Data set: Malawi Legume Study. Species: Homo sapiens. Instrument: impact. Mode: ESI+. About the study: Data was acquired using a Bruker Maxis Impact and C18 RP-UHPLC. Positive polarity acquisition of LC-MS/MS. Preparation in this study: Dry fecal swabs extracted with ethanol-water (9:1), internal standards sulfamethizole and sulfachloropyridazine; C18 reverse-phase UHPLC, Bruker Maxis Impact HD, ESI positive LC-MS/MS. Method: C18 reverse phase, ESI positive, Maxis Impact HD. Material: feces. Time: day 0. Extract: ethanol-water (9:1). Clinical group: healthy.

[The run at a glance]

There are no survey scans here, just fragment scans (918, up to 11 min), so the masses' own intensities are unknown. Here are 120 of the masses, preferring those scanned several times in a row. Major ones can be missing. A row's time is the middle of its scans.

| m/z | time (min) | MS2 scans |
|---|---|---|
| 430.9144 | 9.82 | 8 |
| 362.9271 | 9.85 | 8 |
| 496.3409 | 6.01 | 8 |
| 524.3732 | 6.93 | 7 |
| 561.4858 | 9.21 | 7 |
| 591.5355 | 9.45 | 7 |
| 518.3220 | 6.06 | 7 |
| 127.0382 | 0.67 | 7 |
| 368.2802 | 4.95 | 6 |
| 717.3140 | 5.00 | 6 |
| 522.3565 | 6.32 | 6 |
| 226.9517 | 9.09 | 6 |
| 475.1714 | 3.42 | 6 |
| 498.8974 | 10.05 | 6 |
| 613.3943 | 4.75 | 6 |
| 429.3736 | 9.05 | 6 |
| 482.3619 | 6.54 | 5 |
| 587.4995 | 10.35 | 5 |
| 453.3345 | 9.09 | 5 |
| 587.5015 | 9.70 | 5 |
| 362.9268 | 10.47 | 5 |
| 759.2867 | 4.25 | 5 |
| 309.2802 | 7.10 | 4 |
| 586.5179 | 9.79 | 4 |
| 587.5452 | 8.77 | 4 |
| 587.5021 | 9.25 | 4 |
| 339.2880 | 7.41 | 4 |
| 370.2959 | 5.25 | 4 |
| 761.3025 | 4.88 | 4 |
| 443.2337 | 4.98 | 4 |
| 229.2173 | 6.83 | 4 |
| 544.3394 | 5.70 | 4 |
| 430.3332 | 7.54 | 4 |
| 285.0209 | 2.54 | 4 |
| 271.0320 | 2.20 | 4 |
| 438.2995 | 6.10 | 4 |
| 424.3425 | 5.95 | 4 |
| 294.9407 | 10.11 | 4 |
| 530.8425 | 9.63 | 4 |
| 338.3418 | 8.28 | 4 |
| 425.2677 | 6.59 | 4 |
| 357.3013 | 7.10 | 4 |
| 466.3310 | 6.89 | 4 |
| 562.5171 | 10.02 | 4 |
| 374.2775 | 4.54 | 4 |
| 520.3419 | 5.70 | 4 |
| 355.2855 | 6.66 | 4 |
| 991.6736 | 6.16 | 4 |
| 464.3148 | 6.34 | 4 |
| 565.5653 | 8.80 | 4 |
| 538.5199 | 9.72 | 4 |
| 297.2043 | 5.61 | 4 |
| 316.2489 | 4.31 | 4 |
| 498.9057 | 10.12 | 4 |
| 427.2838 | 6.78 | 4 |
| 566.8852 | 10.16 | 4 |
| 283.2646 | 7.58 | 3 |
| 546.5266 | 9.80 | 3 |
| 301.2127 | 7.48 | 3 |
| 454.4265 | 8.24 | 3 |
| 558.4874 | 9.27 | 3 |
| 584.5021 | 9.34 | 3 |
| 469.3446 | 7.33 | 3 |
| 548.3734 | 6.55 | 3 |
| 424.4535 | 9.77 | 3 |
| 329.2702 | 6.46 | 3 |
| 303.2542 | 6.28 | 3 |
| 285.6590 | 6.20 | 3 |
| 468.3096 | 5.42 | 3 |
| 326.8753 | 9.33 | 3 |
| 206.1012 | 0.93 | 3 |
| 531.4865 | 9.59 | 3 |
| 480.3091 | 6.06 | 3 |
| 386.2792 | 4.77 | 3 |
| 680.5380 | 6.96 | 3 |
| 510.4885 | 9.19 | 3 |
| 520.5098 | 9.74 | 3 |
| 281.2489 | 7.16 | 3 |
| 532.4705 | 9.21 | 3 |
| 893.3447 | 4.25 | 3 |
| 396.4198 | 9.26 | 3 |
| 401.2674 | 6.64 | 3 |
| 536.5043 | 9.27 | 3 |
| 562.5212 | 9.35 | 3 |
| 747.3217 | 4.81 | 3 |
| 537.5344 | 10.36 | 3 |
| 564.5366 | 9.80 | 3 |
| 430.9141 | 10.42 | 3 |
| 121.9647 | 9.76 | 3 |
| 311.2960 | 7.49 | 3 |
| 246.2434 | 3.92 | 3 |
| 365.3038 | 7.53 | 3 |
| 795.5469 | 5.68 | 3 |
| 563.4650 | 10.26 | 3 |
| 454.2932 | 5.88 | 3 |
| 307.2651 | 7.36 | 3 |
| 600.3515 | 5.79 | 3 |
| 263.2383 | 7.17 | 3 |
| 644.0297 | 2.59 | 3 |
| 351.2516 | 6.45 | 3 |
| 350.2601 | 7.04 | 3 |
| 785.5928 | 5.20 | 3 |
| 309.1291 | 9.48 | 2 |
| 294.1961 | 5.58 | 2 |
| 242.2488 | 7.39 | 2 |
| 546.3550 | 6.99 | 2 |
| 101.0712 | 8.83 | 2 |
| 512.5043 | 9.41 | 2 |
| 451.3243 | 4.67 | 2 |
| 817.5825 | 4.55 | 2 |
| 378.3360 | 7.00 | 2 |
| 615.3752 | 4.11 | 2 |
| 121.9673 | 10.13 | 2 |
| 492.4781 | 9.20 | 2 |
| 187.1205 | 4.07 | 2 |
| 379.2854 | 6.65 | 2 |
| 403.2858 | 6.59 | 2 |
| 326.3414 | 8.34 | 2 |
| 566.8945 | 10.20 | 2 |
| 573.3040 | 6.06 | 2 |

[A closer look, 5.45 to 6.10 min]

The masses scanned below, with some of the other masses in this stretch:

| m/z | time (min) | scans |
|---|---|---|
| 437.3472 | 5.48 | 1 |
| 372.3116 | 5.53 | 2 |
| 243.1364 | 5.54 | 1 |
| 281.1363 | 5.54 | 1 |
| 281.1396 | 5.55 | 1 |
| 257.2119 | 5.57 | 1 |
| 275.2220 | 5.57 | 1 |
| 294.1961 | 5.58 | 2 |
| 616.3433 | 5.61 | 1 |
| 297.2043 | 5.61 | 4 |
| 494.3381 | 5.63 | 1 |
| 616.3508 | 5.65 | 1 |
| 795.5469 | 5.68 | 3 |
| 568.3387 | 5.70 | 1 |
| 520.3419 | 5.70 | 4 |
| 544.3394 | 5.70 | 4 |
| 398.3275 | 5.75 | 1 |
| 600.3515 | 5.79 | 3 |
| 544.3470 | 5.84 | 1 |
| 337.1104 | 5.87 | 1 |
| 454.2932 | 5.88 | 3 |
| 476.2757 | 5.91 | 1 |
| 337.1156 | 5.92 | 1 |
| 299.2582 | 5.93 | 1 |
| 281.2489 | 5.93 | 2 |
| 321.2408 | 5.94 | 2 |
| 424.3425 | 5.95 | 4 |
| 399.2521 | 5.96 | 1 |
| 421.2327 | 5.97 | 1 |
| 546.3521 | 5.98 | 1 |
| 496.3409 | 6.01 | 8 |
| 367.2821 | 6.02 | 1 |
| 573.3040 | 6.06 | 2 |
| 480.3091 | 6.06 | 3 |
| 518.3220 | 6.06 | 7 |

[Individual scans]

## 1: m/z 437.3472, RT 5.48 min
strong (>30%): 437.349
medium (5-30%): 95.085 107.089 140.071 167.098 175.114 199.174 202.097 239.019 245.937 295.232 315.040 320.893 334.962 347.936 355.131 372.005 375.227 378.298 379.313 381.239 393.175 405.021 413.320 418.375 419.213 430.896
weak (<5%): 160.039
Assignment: Ion formula probably C24H45N4O3+. This scan alone may not settle the call.

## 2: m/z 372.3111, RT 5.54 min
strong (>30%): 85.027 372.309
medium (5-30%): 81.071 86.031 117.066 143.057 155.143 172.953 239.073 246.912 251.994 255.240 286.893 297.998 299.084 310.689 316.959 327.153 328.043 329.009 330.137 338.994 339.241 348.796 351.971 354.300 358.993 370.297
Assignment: Ion formula probably C21H42NO4+.

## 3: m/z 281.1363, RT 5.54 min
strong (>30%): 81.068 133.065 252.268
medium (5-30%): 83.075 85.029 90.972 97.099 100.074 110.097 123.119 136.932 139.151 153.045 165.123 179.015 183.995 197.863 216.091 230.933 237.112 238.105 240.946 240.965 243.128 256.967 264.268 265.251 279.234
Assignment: Ion formula probably C15H21O5+. This scan alone may not settle the call. Much of the strong signal is not assigned to this ion.

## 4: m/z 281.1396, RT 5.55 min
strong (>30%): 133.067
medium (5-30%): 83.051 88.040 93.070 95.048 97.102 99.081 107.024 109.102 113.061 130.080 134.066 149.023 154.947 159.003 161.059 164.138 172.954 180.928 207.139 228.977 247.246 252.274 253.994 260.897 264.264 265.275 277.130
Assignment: Ion formula probably C15H21O5+. Much of the strong signal is not assigned to this ion.

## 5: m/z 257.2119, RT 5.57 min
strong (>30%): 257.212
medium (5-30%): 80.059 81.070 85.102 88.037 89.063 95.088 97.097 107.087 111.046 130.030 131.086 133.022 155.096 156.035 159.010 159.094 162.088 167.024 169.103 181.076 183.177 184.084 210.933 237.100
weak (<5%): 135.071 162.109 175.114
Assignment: Composition C15H29O3+; not identified further. This scan alone may not settle the call.

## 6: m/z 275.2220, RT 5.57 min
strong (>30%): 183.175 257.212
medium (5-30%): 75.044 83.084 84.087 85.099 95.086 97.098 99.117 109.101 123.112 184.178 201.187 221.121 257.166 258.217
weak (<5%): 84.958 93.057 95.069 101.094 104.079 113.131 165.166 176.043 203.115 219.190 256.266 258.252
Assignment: Likely the lipid MG 12:0 (C15H30O4, [M+H]+). Confidence 0.90.
Annotated peaks: m/z 257.212 C15H29O3+ loss of H2O | m/z 201.187 C12H25O2+ loss of C3H6O2 | m/z 183.175 C12H23O+ loss of C3H8O3 | m/z 109.101 C8H13+ | m/z 99.117 C7H15+ loss of C8H16O4 | m/z 95.086 C7H11+ | m/z 75.044 C3H7O2+

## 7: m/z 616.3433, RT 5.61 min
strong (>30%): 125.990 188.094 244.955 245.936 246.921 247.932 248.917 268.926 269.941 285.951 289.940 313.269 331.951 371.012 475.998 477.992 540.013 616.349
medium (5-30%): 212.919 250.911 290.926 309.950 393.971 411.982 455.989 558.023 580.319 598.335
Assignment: Ion formula probably C27H55NO12P+. This scan alone may not settle the call. Much of the strong signal is not assigned to this ion.

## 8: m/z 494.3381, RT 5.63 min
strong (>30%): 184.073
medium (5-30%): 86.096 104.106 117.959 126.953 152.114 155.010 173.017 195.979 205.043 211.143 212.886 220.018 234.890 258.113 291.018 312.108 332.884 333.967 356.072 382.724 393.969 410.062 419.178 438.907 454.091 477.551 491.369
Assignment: By mass alone: 104.106 C5H14NO+, 86.096 C5H12N+. Often a marker: 104.106 (choline); isomers are possible.

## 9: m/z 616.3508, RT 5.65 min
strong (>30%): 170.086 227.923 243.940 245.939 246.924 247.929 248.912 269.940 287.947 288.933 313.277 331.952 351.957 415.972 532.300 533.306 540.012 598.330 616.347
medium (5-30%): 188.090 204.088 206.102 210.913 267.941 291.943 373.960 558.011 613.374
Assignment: Ion formula probably C27H55NO12P+. This scan alone may not settle the call. Much of the strong signal is not assigned to this ion.

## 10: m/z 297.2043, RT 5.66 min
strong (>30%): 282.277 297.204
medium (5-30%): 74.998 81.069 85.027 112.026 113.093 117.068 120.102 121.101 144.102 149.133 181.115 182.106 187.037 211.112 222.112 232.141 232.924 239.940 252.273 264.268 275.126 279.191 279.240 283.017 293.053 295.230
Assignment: Comes out with scan 6, and together they fit one molecule, C15H30O4, as [M+H]+ there and [M+Na]+ here. So this ion is probably C15H30NaO4+.

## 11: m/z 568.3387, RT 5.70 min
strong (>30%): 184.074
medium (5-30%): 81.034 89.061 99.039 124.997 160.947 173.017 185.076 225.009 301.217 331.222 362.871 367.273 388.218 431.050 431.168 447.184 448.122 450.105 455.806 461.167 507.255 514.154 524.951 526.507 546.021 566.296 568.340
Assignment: Likely the lipid LPC 22:6 (C30H50NO7P, [M+H]+). Confidence 0.71.
Annotated peaks: m/z 568.340 C30H51NO7P+ precursor | m/z 301.217 C20H29O2+ | m/z 184.074 C5H15NO4P+ | m/z 81.034 C5H5O+

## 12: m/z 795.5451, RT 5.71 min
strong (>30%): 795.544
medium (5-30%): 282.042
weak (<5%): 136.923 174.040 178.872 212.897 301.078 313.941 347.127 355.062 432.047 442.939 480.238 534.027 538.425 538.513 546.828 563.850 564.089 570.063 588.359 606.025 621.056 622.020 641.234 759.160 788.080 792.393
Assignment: Ion formula probably C39H80NaO14+. This ion alone may not settle the call.

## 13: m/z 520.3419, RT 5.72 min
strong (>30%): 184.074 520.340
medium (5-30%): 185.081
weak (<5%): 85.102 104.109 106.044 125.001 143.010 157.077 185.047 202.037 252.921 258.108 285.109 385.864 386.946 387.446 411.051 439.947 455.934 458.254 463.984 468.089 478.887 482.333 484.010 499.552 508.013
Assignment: Tentatively the lipid LPC 18:2 (C26H50NO7P, [M+H]+). Confidence 0.58.
Annotated peaks: m/z 520.340 C26H51NO7P+ precursor | m/z 185.081 C9H13O4+

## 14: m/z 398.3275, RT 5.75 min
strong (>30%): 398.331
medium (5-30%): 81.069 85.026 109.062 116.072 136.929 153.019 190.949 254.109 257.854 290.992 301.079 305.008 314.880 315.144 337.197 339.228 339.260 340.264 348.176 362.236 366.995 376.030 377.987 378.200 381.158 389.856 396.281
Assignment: Ion formula probably C23H44NO4+.

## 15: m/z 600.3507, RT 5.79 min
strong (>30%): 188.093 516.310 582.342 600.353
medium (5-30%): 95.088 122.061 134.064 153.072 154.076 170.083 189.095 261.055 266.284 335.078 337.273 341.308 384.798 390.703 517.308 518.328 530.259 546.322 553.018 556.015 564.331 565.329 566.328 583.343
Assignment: Precursor loses H2O to 582.342, 2 H2O to 564.331, 3 H2O to 546.322.

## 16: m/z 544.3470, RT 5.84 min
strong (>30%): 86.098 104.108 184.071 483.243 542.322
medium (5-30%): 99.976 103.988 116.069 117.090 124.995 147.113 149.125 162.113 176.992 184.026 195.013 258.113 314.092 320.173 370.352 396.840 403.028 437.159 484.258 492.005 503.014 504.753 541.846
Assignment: Composition C28H51NO7P+; not identified further. This scan alone may not settle the call.

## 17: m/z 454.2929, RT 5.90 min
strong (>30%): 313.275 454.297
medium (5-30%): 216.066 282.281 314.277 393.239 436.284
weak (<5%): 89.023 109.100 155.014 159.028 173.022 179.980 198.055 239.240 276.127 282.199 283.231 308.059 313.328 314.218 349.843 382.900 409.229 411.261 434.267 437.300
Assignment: lysophosphatidylethanolamine; LPE 16:0; C21H44NO7P; [M+H]+.
Annotated peaks: m/z 454.297 C21H45NO7P+ precursor | m/z 436.284 C21H43NO6P+ loss of H2O | m/z 393.239 C19H38O6P+ loss of C2H7NO | m/z 313.275 C19H37O3+ loss of C2H8NO4P | m/z 282.281 C18H36NO+ loss of C3H9O6P

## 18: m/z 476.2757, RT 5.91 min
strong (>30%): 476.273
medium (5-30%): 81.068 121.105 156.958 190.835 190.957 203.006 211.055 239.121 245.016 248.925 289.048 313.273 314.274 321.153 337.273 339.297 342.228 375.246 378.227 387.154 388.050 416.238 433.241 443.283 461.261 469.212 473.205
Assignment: Elutes with scan 17, and the two masses fit one molecule, C21H44NO7P, as [M+H]+ there and [M+Na]+ here. That would make the ion C21H44NNaO7P+.

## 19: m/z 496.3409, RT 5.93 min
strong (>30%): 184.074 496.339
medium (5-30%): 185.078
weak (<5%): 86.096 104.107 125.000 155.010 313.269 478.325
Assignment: Lipid: LPC 16:0 (C24H50NO7P, [M+H]+).
Annotated peaks: m/z 496.339 C24H51NO7P+ precursor | m/z 125.000 C2H6O4P+

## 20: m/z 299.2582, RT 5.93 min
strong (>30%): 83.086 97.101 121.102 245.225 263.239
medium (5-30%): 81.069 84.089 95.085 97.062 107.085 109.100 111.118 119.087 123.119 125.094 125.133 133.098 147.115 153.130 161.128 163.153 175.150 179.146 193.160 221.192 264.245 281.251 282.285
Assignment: Composition C18H35O3+; not identified further. Confidence 1.00.
Annotated peaks: m/z 263.239 C18H31O+ loss of 2 H2O | m/z 245.225 C18H29+ loss of 3 H2O | m/z 221.192 C15H25O+ | m/z 147.115 C11H15+ | m/z 125.133 C9H17+ loss of C9H18O3 | m/z 121.102 C9H13+ | m/z 119.087 C9H11+ | m/z 111.118 C8H15+ loss of C10H20O3 | m/z 109.100 C8H13+ loss of C10H22O3 | m/z 107.085 C8H11+ | m/z 97.101 C7H13+ | m/z 95.085 C7H11+ | m/z 83.086 C6H11+ | m/z 81.069 C6H9+

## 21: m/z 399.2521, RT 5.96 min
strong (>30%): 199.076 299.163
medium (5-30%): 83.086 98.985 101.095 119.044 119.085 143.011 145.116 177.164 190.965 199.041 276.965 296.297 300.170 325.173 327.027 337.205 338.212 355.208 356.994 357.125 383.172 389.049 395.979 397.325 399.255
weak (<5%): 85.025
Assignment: Likely Tri(butoxyethyl)phosphate, CCCCOCCOP(=O)(OCCOCCCC)OCCOCCCC or a close isomer (C18H39O7P, [M+H]+). Confidence 0.89. Likely class: Organic phosphoric acids and derivatives.
Annotated peaks: m/z 399.255 C18H40O7P+ precursor | m/z 299.163 C12H28O6P+ loss of C6H12O | m/z 177.164 C13H21+ | m/z 119.085 C9H11+ | m/z 101.095 C6H13O+ | m/z 98.985 H4O4P+ | m/z 83.086 C6H11+
Possible structures for C18H39O7P [M+H]+ (probability): Tri(butoxyethyl)phosphate, CCCCOCCOP(=O)(OCCOCCCC)OCCOCCCC 0.56 | tris[1-(2-methylpropoxy)ethyl] phosphate, CC(C)COC(C)OP(=O)(OC(C)OCC(C)C)OC(C)OCC(C)C 0.16 | not listed 0.28

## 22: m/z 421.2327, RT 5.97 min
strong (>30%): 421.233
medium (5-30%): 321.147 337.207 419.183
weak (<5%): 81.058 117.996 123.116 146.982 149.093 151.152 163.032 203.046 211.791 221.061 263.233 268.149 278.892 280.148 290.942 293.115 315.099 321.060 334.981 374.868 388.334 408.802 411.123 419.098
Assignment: Elutes with scan 21, and the two masses fit one molecule, C18H39O7P, as [M+H]+ there and [M+Na]+ here. The ion is then C18H39NaO7P+.

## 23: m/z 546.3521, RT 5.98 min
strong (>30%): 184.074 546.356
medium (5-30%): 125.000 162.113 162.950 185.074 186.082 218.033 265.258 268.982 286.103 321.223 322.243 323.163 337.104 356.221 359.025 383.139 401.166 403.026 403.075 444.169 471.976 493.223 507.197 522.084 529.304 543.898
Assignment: Tentatively the lipid LPC 20:3 (C28H52NO7P, [M+H]+). This scan alone may not settle the call. Confidence 0.51.
Annotated peaks: m/z 546.356 C28H53NO7P+ precursor | m/z 356.221 C15H35NO6P+ loss of C13H18O | m/z 323.163 C14H28O6P+ | m/z 286.103 C9H21NO7P+ | m/z 162.113 C7H16NO3+ | m/z 125.000 C2H6O4P+

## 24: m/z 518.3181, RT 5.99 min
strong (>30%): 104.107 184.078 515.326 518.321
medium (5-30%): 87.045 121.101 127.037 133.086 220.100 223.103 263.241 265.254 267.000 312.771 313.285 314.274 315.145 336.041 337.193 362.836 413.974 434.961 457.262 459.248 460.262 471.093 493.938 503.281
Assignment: Appears at about the same time as scan 19, and the two masses fit one molecule, C24H50NO7P, as [M+H]+ there and [M+Na]+ here. The ion is then C24H50NNaO7P+.

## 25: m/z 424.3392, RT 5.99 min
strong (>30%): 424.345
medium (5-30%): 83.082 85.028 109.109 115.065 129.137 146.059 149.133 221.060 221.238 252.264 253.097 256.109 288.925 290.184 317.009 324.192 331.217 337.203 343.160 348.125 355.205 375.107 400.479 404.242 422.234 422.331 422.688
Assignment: Ion formula probably C25H46NO4+. This scan alone may not settle the call.

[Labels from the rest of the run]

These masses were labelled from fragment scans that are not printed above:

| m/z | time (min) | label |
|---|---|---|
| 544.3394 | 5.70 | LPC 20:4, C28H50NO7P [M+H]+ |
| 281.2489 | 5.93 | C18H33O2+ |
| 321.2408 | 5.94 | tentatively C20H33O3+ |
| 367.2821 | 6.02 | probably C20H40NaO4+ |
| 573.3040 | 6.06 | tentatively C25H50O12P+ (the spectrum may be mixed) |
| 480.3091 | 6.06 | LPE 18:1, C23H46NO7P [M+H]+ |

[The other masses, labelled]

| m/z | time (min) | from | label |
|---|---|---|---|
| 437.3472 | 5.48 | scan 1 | tentatively C24H45N4O3+ |
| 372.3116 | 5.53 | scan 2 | tentatively C21H42NO4+ |
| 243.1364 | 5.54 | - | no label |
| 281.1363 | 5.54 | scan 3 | tentatively C15H21O5+ (the spectrum may be mixed) |
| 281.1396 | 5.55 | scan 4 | tentatively C15H21O5+ (the spectrum may be mixed) |
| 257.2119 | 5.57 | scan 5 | probably C15H29O3+ |
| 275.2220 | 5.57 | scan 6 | likely MG 12:0, C15H30O4 [M+H]+ |
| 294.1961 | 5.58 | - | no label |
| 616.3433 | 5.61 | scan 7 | tentatively C27H55NO12P+ (the spectrum may be mixed) |
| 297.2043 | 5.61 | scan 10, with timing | probably [M+Na]+ of the molecule that gives 275.2220 (likely MG 12:0) |
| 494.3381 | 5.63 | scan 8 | no label |
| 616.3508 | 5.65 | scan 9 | tentatively C27H55NO12P+ (the spectrum may be mixed) |
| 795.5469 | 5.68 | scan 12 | tentatively C39H80NaO14+ |
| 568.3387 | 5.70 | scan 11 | likely LPC 22:6, C30H50NO7P [M+H]+ |
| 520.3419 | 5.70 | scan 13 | tentatively LPC 18:2, C26H50NO7P [M+H]+ |
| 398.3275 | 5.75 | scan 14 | tentatively C23H44NO4+ |
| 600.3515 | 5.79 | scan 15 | no label |
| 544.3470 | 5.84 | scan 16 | probably C28H51NO7P+ |
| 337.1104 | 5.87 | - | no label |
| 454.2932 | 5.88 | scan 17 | LPE 16:0, C21H44NO7P [M+H]+ |
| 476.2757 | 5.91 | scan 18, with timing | probably [M+Na]+ of the molecule that gives 454.2932 (LPE 16:0) |
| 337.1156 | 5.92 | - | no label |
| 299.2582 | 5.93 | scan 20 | C18H35O3+ |
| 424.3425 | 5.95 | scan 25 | tentatively C25H46NO4+ |
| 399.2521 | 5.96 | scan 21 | likely Tri(butoxyethyl)phosphate or an isomer, C18H39O7P [M+H]+, usually a lab contaminant |
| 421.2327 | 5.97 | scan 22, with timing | probably [M+Na]+ of the molecule that gives 399.2521 (likely Tri(butoxyethyl)phosphate or an isomer), usually a lab contaminant |
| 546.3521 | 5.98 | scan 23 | tentatively LPC 20:3, C28H52NO7P [M+H]+ |
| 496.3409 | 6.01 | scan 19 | LPC 16:0, C24H50NO7P [M+H]+ |
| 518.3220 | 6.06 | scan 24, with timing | probably [M+Na]+ of the molecule that gives 496.3409 (LPC 16:0) |

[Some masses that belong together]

- At 5.57 min, 2 masses probably come from one molecule, likely MG 12:0 (C15H30O4): 275.2220 [M+H]+ and 297.2043 [M+Na]+.
- At 5.88 min, 2 masses probably come from one molecule, LPE 16:0 (C21H44NO7P): 454.2932 [M+H]+ and 476.2757 [M+Na]+.
- At 5.96 min, 2 masses probably come from one molecule, likely Tri(butoxyethyl)phosphate or an isomer (C18H39O7P), usually a lab contaminant: 399.2521 [M+H]+ and 421.2327 [M+Na]+.
- At 6.01 min, 2 masses probably come from one molecule, LPC 16:0 (C24H50NO7P): 496.3409 [M+H]+ and 518.3220 [M+Na]+.